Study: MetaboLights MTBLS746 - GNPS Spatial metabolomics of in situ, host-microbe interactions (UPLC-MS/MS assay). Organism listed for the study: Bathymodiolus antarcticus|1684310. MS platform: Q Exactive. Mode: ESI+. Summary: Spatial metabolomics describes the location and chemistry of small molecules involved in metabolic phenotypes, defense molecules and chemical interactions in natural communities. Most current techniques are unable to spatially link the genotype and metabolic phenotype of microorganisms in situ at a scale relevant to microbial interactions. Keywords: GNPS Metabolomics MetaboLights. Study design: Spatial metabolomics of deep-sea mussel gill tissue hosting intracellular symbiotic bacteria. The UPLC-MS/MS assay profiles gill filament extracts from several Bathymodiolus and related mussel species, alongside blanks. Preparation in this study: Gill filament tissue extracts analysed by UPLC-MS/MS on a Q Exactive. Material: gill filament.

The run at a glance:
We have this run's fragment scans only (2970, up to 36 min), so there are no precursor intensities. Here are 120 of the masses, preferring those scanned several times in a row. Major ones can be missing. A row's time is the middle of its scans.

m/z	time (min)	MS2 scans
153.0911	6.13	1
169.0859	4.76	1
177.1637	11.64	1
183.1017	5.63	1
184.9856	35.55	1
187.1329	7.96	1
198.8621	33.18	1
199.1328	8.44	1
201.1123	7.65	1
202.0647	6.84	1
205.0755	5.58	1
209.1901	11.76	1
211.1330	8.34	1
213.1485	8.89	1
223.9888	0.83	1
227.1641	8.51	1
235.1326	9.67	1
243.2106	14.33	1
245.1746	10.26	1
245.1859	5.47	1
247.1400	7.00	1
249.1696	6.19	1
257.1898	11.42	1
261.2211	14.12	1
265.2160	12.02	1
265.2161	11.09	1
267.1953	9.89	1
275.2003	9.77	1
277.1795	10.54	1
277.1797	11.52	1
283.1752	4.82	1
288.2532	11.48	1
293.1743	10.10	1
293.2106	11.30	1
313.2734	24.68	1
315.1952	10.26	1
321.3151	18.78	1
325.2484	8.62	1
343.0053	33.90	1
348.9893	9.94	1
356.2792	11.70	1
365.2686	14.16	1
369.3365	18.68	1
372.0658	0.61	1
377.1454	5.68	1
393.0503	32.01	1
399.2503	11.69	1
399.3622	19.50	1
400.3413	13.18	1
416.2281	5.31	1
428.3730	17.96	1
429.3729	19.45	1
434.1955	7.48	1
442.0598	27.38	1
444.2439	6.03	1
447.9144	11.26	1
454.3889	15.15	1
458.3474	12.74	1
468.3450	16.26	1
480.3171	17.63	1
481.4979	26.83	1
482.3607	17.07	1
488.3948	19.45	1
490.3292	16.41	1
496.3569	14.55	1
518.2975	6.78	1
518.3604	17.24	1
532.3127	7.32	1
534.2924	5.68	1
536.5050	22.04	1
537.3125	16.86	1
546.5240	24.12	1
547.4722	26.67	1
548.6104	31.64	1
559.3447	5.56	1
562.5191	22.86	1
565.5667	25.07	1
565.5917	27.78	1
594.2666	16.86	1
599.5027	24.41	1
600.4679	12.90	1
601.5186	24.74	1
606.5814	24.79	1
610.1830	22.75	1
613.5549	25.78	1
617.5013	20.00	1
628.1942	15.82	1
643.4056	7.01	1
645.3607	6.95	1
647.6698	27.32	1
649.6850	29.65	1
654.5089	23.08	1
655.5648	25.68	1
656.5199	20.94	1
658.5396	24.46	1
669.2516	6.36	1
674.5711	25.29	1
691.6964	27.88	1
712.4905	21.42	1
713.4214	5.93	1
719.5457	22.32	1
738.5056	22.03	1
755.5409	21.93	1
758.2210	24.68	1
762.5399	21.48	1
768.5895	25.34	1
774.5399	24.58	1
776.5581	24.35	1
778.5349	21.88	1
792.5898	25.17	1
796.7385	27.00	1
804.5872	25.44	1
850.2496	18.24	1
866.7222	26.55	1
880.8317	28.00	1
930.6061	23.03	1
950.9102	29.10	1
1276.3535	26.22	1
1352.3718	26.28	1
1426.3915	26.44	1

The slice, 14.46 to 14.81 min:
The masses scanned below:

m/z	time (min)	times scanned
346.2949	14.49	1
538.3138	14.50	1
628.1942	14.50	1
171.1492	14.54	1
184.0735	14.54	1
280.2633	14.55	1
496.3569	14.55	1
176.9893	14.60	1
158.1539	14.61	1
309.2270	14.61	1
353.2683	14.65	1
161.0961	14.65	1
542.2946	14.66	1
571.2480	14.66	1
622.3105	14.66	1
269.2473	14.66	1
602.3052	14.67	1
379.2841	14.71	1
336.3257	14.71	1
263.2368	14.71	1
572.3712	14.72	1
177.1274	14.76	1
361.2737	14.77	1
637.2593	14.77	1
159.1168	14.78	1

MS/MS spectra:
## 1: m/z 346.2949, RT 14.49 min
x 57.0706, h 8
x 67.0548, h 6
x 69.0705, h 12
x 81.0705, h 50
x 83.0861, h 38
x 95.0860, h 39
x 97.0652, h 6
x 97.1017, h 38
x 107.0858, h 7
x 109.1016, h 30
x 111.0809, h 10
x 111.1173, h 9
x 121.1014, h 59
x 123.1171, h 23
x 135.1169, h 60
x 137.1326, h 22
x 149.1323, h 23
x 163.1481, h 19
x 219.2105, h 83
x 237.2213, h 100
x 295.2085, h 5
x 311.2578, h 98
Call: Likely formula C19H36O4 ([M+NH4]+, ion C19H40NO4+). Estimated probability 0.97.
Peak formulas, by exact mass: 57.0706 = C4H9+; 67.0548 = C5H7+; 69.0705 = C5H9+; 81.0705 = C6H9+; 83.0861 = C6H11+; 95.0860 = C7H11+; 97.0652 = C6H9O+; 97.1017 = C7H13+; 107.0858 = C8H11+; 109.1016 = C8H13+; 111.0809 = C7H11O+; 111.1173 = C8H15+; 121.1014 = C9H13+; 123.1171 = C9H15+; 135.1169 = C10H15+; 137.1326 = C10H17+; 149.1323 = C11H17+; 163.1481 = C12H19+; 219.2105 = C16H27+; 237.2213 = C16H29O+

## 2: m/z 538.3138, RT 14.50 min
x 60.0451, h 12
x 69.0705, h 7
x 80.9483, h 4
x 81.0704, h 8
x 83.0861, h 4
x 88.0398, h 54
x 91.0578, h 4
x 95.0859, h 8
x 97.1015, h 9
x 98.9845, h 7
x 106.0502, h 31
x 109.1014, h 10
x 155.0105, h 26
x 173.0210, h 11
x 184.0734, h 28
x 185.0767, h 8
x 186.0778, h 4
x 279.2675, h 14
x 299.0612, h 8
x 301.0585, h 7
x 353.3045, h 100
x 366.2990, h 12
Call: The ion is C25H49NO9P+. Estimated probability 1.00. Class: Glycerophospholipids.
Peak formulas, by exact mass: 60.0451 = C2H6NO+; 69.0705 = C5H9+; 81.0704 = C6H9+; 88.0398 = C3H6NO2+; 95.0859 = C7H11+; 97.1015 = C7H13+; 98.9845 = H4O4P+; 106.0502 = C3H8NO3+; 109.1014 = C8H13+; 155.0105 = C3H8O5P+; 173.0210 = C3H10O6P+; 184.0734 = C5H15NO4P+

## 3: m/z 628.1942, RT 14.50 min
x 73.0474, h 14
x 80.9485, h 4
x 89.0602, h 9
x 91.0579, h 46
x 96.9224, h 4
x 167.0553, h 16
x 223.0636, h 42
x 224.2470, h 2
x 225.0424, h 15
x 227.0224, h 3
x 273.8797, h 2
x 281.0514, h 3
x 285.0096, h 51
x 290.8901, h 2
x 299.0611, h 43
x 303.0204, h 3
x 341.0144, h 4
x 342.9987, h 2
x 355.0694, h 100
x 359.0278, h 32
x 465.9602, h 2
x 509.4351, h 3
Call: Likely siloxane background ion. Estimated probability 0.95.

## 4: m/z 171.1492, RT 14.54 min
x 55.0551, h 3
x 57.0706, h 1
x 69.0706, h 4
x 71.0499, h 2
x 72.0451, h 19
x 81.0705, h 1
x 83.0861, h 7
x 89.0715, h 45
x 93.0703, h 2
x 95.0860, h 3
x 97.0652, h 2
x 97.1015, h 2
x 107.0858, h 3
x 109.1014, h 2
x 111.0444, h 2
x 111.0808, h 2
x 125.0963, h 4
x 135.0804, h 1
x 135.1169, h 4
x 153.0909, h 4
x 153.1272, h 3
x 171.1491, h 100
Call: Tentatively 3-Cyclohexyl-1,1-dimethylurea, CN(C)C(=O)NC1CCCCC1 or a related isomer (C9H18N2O, [M+H]+). Estimated probability 0.54.
Peak formulas, by exact mass: 55.0551 = C4H7+; 69.0706 = C5H9+; 72.0451 = C3H6NO+ (loss of C6H13N); 83.0861 = C6H11+ (loss of C3H8N2O); 89.0715 = C3H9N2O+ (loss of C6H10); 93.0703 = C7H9+; 95.0860 = C7H11+ (loss of C2H8N2O); 97.0652 = C6H9O+ (loss of C3H10N2); 97.1015 = C7H13+ (loss of C2H6N2O); 107.0858 = C8H11+; 125.0963 = C8H13O+ (loss of CH6N2); 171.1491 = C9H19N2O+ (precursor)
Possible structures for C9H18N2O [M+H]+ (probability): 3-Cyclohexyl-1,1-dimethylurea, CN(C)C(=O)NC1CCCCC1 0.31; something else 0.69

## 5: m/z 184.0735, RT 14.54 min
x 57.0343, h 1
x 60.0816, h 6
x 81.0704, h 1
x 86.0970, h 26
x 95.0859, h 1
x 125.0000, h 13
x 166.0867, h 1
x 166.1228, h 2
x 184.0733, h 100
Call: The ion is C5H15NO4P+. Estimated probability 1.00.
Peak formulas, by exact mass: 60.0816 = C3H10N+; 86.0970 = C5H12N+ (loss of H3PO4); 125.0000 = C2H6O4P+ (loss of C3H9N); 184.0733 = C5H15NO4P+ (precursor)
Possible structures for C5H14NO4P [M]+ (probability): Phosphocholine, C[N+](C)(C)CCOP(=O)([O-])O 0.47; something else 0.53

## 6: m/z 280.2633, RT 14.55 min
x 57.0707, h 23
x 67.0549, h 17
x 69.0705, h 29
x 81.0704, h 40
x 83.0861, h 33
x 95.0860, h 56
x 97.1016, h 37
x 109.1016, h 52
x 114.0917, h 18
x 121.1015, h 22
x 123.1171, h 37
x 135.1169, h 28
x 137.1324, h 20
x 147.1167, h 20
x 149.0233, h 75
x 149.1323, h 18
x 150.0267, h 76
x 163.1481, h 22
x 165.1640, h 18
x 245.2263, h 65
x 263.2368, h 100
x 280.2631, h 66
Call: Probably FA 18:2 amide, C18H33NO, as [M+H]+. Estimated probability 0.81.
Peak formulas, by exact mass: 57.0707 = C4H9+; 67.0549 = C5H7+; 69.0705 = C5H9+; 81.0704 = C6H9+; 83.0861 = C6H11+; 95.0860 = C7H11+; 97.1016 = C7H13+; 109.1016 = C8H13+; 114.0917 = C6H12NO+; 121.1015 = C9H13+; 123.1171 = C9H15+; 135.1169 = C10H15+; 137.1324 = C10H17+; 147.1167 = C11H15+; 149.1323 = C11H17+; 163.1481 = C12H19+; 165.1640 = C12H21+; 245.2263 = C18H29+ (loss of H2O + NH3); 263.2368 = C18H31O+ (loss of NH3); 280.2631 = C18H34NO+ (precursor)

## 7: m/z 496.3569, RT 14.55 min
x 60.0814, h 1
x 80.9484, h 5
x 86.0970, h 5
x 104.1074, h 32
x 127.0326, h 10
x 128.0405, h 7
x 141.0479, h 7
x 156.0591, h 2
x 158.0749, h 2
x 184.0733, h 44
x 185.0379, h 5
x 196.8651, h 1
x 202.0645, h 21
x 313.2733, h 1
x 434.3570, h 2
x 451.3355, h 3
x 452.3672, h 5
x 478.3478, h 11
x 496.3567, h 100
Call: Mass differences fit H2O to 478.3478. Low-mass fragments fit 104.1074 C5H14NO+, 86.0970 C5H12N+. Commonly read as 104.1074 (choline), though other structures fit.

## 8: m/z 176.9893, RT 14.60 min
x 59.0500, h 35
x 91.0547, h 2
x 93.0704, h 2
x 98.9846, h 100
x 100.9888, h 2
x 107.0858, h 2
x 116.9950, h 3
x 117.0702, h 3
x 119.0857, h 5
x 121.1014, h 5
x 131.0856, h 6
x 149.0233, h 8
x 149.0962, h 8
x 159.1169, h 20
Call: Unknown.

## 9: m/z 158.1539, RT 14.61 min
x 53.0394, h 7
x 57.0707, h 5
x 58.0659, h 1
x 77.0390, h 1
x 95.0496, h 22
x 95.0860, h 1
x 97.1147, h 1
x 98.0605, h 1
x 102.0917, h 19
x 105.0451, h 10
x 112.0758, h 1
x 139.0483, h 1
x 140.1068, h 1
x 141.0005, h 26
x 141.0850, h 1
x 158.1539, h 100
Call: Likely formula C9H19NO ([M+H]+, ion C9H20NO+).

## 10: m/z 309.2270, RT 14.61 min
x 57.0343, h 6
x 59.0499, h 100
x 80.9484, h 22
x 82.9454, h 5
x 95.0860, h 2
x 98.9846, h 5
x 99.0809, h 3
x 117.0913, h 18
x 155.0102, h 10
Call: Likely formula C15H32O6 ([M+H]+, ion C15H33O6+). Estimated probability 0.92.
Peak formulas, by exact mass: 57.0343 = C3H5O+; 59.0499 = C3H7O+; 117.0913 = C6H13O2+

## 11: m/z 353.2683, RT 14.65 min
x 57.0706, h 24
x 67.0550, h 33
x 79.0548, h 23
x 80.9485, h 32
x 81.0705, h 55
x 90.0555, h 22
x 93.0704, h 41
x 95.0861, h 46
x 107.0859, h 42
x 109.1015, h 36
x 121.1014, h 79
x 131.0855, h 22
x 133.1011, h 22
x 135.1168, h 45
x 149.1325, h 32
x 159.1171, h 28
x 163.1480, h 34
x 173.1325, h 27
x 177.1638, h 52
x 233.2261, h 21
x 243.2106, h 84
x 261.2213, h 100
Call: A weak lead: MG 18:3, C21H36O4, [M+H]+. Estimated probability 0.81.
Peak formulas, by exact mass: 57.0706 = C4H9+; 67.0550 = C5H7+; 79.0548 = C6H7+; 81.0705 = C6H9+; 93.0704 = C7H9+; 95.0861 = C7H11+; 107.0859 = C8H11+; 109.1015 = C8H13+; 121.1014 = C9H13+; 131.0855 = C10H11+; 133.1011 = C10H13+; 135.1168 = C10H15+; 149.1325 = C11H17+; 159.1171 = C12H15+; 163.1480 = C12H19+; 173.1325 = C13H17+; 177.1638 = C13H21+; 233.2261 = C17H29+; 243.2106 = C18H27+; 261.2213 = C18H29O+ (loss of C3H8O3)

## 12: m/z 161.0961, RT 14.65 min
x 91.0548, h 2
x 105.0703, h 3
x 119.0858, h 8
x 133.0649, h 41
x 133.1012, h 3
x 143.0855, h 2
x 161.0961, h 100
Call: The ion is C11H13O+. Estimated probability 1.00.
Peak formulas, by exact mass: 91.0548 = C7H7+ (loss of C4H6O); 105.0703 = C8H9+ (loss of C3H4O); 119.0858 = C9H11+ (loss of C2H2O); 133.0649 = C9H9O+ (loss of C2H4); 133.1012 = C10H13+ (loss of CO); 143.0855 = C11H11+ (loss of H2O); 161.0961 = C11H13O+ (precursor)

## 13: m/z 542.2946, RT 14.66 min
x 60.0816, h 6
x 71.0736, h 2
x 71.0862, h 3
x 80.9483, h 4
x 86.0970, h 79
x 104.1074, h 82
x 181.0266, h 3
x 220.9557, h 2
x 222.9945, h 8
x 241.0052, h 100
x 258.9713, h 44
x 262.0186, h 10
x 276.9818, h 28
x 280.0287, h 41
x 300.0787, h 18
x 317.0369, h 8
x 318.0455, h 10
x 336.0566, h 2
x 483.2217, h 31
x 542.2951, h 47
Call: Mass differences fit C3H9N to 483.2217. Low-mass fragments fit 104.1074 C5H14NO+, 86.0970 C5H12N+. Commonly read as 104.1074 (choline), though other structures fit.

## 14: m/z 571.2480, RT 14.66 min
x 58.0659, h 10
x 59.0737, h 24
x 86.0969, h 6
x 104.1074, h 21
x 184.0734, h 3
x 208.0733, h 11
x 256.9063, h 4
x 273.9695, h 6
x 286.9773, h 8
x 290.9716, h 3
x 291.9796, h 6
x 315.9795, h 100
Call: Low-mass fragments fit 104.1074 C5H14NO+, 86.0969 C5H12N+. Commonly read as 104.1074 (choline), though other structures fit.

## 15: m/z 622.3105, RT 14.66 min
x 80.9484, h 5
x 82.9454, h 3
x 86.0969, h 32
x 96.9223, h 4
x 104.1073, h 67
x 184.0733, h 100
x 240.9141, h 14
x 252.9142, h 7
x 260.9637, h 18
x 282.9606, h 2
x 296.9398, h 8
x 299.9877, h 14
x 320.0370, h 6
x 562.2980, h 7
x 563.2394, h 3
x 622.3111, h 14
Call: Low-mass fragments fit 104.1073 C5H14NO+, 86.0969 C5H12N+. Commonly read as 104.1073 (choline), though other structures fit.

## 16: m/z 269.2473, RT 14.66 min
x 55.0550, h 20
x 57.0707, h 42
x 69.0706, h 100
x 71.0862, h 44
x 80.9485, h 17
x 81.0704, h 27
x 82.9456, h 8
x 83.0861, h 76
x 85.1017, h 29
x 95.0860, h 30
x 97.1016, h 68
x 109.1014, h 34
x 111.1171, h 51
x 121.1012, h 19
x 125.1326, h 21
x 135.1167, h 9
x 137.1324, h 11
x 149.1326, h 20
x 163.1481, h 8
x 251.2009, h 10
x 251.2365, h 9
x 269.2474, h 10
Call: The ion is C17H33O2+. Estimated probability 1.00.
Peak formulas, by exact mass: 55.0550 = C4H7+; 57.0707 = C4H9+; 69.0706 = C5H9+; 71.0862 = C5H11+; 81.0704 = C6H9+; 83.0861 = C6H11+; 85.1017 = C6H13+; 95.0860 = C7H11+; 97.1016 = C7H13+; 109.1014 = C8H13+; 111.1171 = C8H15+; 121.1012 = C9H13+; 125.1326 = C9H17+; 135.1167 = C10H15+; 137.1324 = C10H17+; 269.2474 = C17H33O2+ (precursor)
Possible structures (probability): [(Z)-pentadec-11-enyl] acetate, CCCC=CCCCCCCCCCCOC(C)=O as [M+H]+ 0.09; CCCCCCCCCCCCCC(O)COC(C)=O as [M+H-H2O]+ (in silico) 0.04; something else 0.87

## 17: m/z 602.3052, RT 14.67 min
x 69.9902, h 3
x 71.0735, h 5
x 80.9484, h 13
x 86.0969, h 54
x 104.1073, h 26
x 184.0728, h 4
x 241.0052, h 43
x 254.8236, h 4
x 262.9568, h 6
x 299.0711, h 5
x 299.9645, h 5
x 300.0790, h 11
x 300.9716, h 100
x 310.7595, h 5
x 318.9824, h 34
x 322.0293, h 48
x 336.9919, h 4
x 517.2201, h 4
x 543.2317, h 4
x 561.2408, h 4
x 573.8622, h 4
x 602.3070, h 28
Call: Low-mass fragments fit 104.1073 C5H14NO+, 86.0969 C5H12N+. Commonly read as 104.1073 (choline), though other structures fit.

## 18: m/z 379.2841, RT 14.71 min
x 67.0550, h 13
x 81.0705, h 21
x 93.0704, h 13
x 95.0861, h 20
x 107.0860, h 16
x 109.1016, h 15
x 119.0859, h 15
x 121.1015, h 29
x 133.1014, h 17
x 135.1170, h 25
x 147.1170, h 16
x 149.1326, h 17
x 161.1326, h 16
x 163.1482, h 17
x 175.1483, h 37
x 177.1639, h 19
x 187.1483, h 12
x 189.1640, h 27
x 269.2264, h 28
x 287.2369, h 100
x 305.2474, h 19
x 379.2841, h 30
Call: Likely formula C23H38O4 ([M+H]+, ion C23H39O4+). Estimated probability 0.97. Class: Glycerolipids.
Peak formulas, by exact mass: 67.0550 = C5H7+; 81.0705 = C6H9+; 93.0704 = C7H9+; 95.0861 = C7H11+; 107.0860 = C8H11+; 109.1016 = C8H13+; 119.0859 = C9H11+; 121.1015 = C9H13+; 133.1014 = C10H13+; 135.1170 = C10H15+; 147.1170 = C11H15+; 149.1326 = C11H17+; 161.1326 = C12H17+; 163.1482 = C12H19+; 175.1483 = C13H19+; 177.1639 = C13H21+; 187.1483 = C14H19+; 189.1640 = C14H21+; 269.2264 = C20H29+; 287.2369 = C20H31O+ (loss of C3H8O3); 305.2474 = C20H33O2+ (loss of C3H6O2); 379.2841 = C23H39O4+ (precursor)

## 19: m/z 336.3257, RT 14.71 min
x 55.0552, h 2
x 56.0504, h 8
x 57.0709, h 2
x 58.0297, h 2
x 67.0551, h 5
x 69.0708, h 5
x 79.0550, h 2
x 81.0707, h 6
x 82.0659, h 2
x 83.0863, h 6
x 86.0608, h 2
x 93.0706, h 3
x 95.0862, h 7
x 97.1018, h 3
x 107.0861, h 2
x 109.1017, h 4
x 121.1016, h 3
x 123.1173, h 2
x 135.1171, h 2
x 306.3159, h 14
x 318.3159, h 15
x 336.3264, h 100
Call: A weak lead: SPB 22:2;O2, C22H43NO2, [M+H-H2O]+. Estimated probability 0.53.
Peak formulas, by exact mass: 55.0552 = C4H7+; 56.0504 = C3H6N+; 57.0709 = C4H9+; 58.0297 = C2H4NO+; 67.0551 = C5H7+; 69.0708 = C5H9+; 79.0550 = C6H7+; 81.0707 = C6H9+; 82.0659 = C5H8N+; 83.0863 = C6H11+; 86.0608 = C4H8NO+; 93.0706 = C7H9+; 95.0862 = C7H11+; 97.1018 = C7H13+; 107.0861 = C8H11+; 109.1017 = C8H13+; 121.1016 = C9H13+; 123.1173 = C9H15+; 135.1171 = C10H15+; 306.3159 = C21H40N+ (loss of CH2O); 318.3159 = C22H40N+ (loss of H2O); 336.3264 = C22H42NO+ (precursor)

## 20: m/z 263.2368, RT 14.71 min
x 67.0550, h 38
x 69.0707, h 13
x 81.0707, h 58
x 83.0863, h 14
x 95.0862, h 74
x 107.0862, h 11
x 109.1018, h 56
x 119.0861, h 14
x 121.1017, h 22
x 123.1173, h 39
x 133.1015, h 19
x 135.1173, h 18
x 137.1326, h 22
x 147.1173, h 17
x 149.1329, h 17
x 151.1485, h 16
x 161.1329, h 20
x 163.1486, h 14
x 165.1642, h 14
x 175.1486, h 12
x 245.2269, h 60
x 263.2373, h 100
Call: The ion is C18H31O+. Estimated probability 1.00.
Peak formulas, by exact mass: 67.0550 = C5H7+; 69.0707 = C5H9+; 81.0707 = C6H9+; 83.0863 = C6H11+; 95.0862 = C7H11+; 107.0862 = C8H11+; 109.1018 = C8H13+; 119.0861 = C9H11+; 121.1017 = C9H13+; 123.1173 = C9H15+; 133.1015 = C10H13+; 135.1173 = C10H15+; 137.1326 = C10H17+; 147.1173 = C11H15+; 149.1329 = C11H17+; 151.1485 = C11H19+; 161.1329 = C12H17+; 163.1486 = C12H19+; 165.1642 = C12H21+ (loss of C6H10O); 175.1486 = C13H19+ (loss of C5H12O); 245.2269 = C18H29+ (loss of H2O); 263.2373 = C18H31O+ (precursor)

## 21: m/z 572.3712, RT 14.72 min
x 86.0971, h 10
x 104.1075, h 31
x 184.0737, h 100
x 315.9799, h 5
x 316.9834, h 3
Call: [M+H]+ of LPC 22:4, C30H54NO7P (rule-based lipid annotation). The chain is known only by its carbons and double bonds.
Peak formulas, by exact mass: 86.0971 = C5H12N+; 104.1075 = C5H14NO+; 184.0737 = C5H15NO4P+

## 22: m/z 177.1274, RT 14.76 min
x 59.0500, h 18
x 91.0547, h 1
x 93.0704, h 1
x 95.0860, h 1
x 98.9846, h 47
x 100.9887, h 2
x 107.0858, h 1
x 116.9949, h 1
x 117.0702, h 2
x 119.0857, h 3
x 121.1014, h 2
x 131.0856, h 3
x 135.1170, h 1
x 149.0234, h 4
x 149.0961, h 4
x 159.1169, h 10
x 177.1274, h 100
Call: The ion is C12H17O+.

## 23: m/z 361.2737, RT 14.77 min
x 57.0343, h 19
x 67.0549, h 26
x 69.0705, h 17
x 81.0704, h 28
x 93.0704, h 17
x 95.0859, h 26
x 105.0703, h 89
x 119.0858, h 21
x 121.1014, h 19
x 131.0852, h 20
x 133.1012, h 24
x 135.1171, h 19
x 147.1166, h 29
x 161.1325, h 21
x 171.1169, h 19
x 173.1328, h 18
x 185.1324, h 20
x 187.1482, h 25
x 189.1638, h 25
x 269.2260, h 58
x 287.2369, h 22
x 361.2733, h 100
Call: Elutes with scan 18, and the two masses fit one molecule, C23H38O4, as [M+H]+ there and [M+H-H2O]+ here. So this ion is probably C23H37O3+.
Peak formulas, by exact mass: 57.0343 = C3H5O+; 67.0549 = C5H7+; 69.0705 = C5H9+; 81.0704 = C6H9+; 93.0704 = C7H9+; 95.0859 = C7H11+; 105.0703 = C8H9+; 119.0858 = C9H11+; 121.1014 = C9H13+; 131.0852 = C10H11+; 133.1012 = C10H13+; 135.1171 = C10H15+; 147.1166 = C11H15+; 161.1325 = C12H17+; 171.1169 = C13H15+; 173.1328 = C13H17+; 185.1324 = C14H17+; 187.1482 = C14H19+; 189.1638 = C14H21+; 287.2369 = C20H31O+ (loss of C3H6O2); 361.2733 = C23H37O3+ (precursor)

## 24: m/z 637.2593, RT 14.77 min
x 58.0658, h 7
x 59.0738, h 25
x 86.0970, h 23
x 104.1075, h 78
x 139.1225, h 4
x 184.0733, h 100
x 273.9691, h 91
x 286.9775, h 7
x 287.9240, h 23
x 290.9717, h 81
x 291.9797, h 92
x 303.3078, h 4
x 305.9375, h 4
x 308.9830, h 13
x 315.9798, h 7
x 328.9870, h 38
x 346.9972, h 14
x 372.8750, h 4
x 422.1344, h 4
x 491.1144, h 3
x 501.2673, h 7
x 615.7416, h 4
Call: Low-mass fragments fit 104.1075 C5H14NO+, 86.0970 C5H12N+. Commonly read as 104.1075 (choline), though other structures fit.

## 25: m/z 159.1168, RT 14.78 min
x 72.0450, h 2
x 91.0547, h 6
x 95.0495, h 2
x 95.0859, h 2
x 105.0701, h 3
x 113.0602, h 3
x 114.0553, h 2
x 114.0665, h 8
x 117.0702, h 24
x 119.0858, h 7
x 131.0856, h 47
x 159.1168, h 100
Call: The ion is C12H15+. Estimated probability 0.97.
Peak formulas, by exact mass: 91.0547 = C7H7+ (loss of C5H8); 105.0701 = C8H9+ (loss of C4H6); 117.0702 = C9H9+ (loss of C3H6); 119.0858 = C9H11+ (loss of C3H4); 131.0856 = C10H11+ (loss of C2H4); 159.1168 = C12H15+ (precursor)

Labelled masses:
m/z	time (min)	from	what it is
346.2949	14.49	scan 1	probably C19H36O4 [M+NH4]+
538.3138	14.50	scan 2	C25H49NO9P+
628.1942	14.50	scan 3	probably a siloxane background ion
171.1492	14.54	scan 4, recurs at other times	tentatively 3-Cyclohexyl-1,1-dimethylurea or an isomer, C9H18N2O [M+H]+ (perhaps background, or a peak's tail)
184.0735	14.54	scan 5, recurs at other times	C5H15NO4P+ (perhaps background, or a peak's tail)
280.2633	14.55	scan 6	likely FA 18:2 amide, C18H33NO [M+H]+
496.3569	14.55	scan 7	not assigned
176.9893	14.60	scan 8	not assigned
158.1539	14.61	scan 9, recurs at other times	probably C9H19NO [M+H]+ (perhaps background, or a peak's tail)
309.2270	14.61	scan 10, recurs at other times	probably C15H32O6 [M+H]+ (perhaps background, or a peak's tail)
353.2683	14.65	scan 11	tentatively MG 18:3, C21H36O4 [M+H]+
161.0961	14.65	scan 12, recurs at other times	C11H13O+ (perhaps background, or a peak's tail)
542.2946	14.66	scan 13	not assigned
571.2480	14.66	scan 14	not assigned
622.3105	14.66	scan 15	not assigned
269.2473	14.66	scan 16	C17H33O2+
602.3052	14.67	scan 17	not assigned
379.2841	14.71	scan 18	probably C23H38O4 [M+H]+
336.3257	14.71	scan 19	tentatively SPB 22:2;O2, C22H43NO2 [M+H-H2O]+
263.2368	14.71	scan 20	C18H31O+
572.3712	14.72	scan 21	LPC 22:4, C30H54NO7P [M+H]+
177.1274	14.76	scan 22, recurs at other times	probably C12H17O+ (perhaps background, or a peak's tail)
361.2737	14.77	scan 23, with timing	probably [M+H-H2O]+ of the molecule that gives 379.2841 (C23H38O4)
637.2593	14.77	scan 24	not assigned
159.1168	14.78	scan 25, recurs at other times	C12H15+ (perhaps background, or a peak's tail)

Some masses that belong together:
- At 14.71 min, 2 masses probably come from one molecule, C23H38O4: 379.2841 [M+H]+ and 361.2737 [M+H-H2O]+.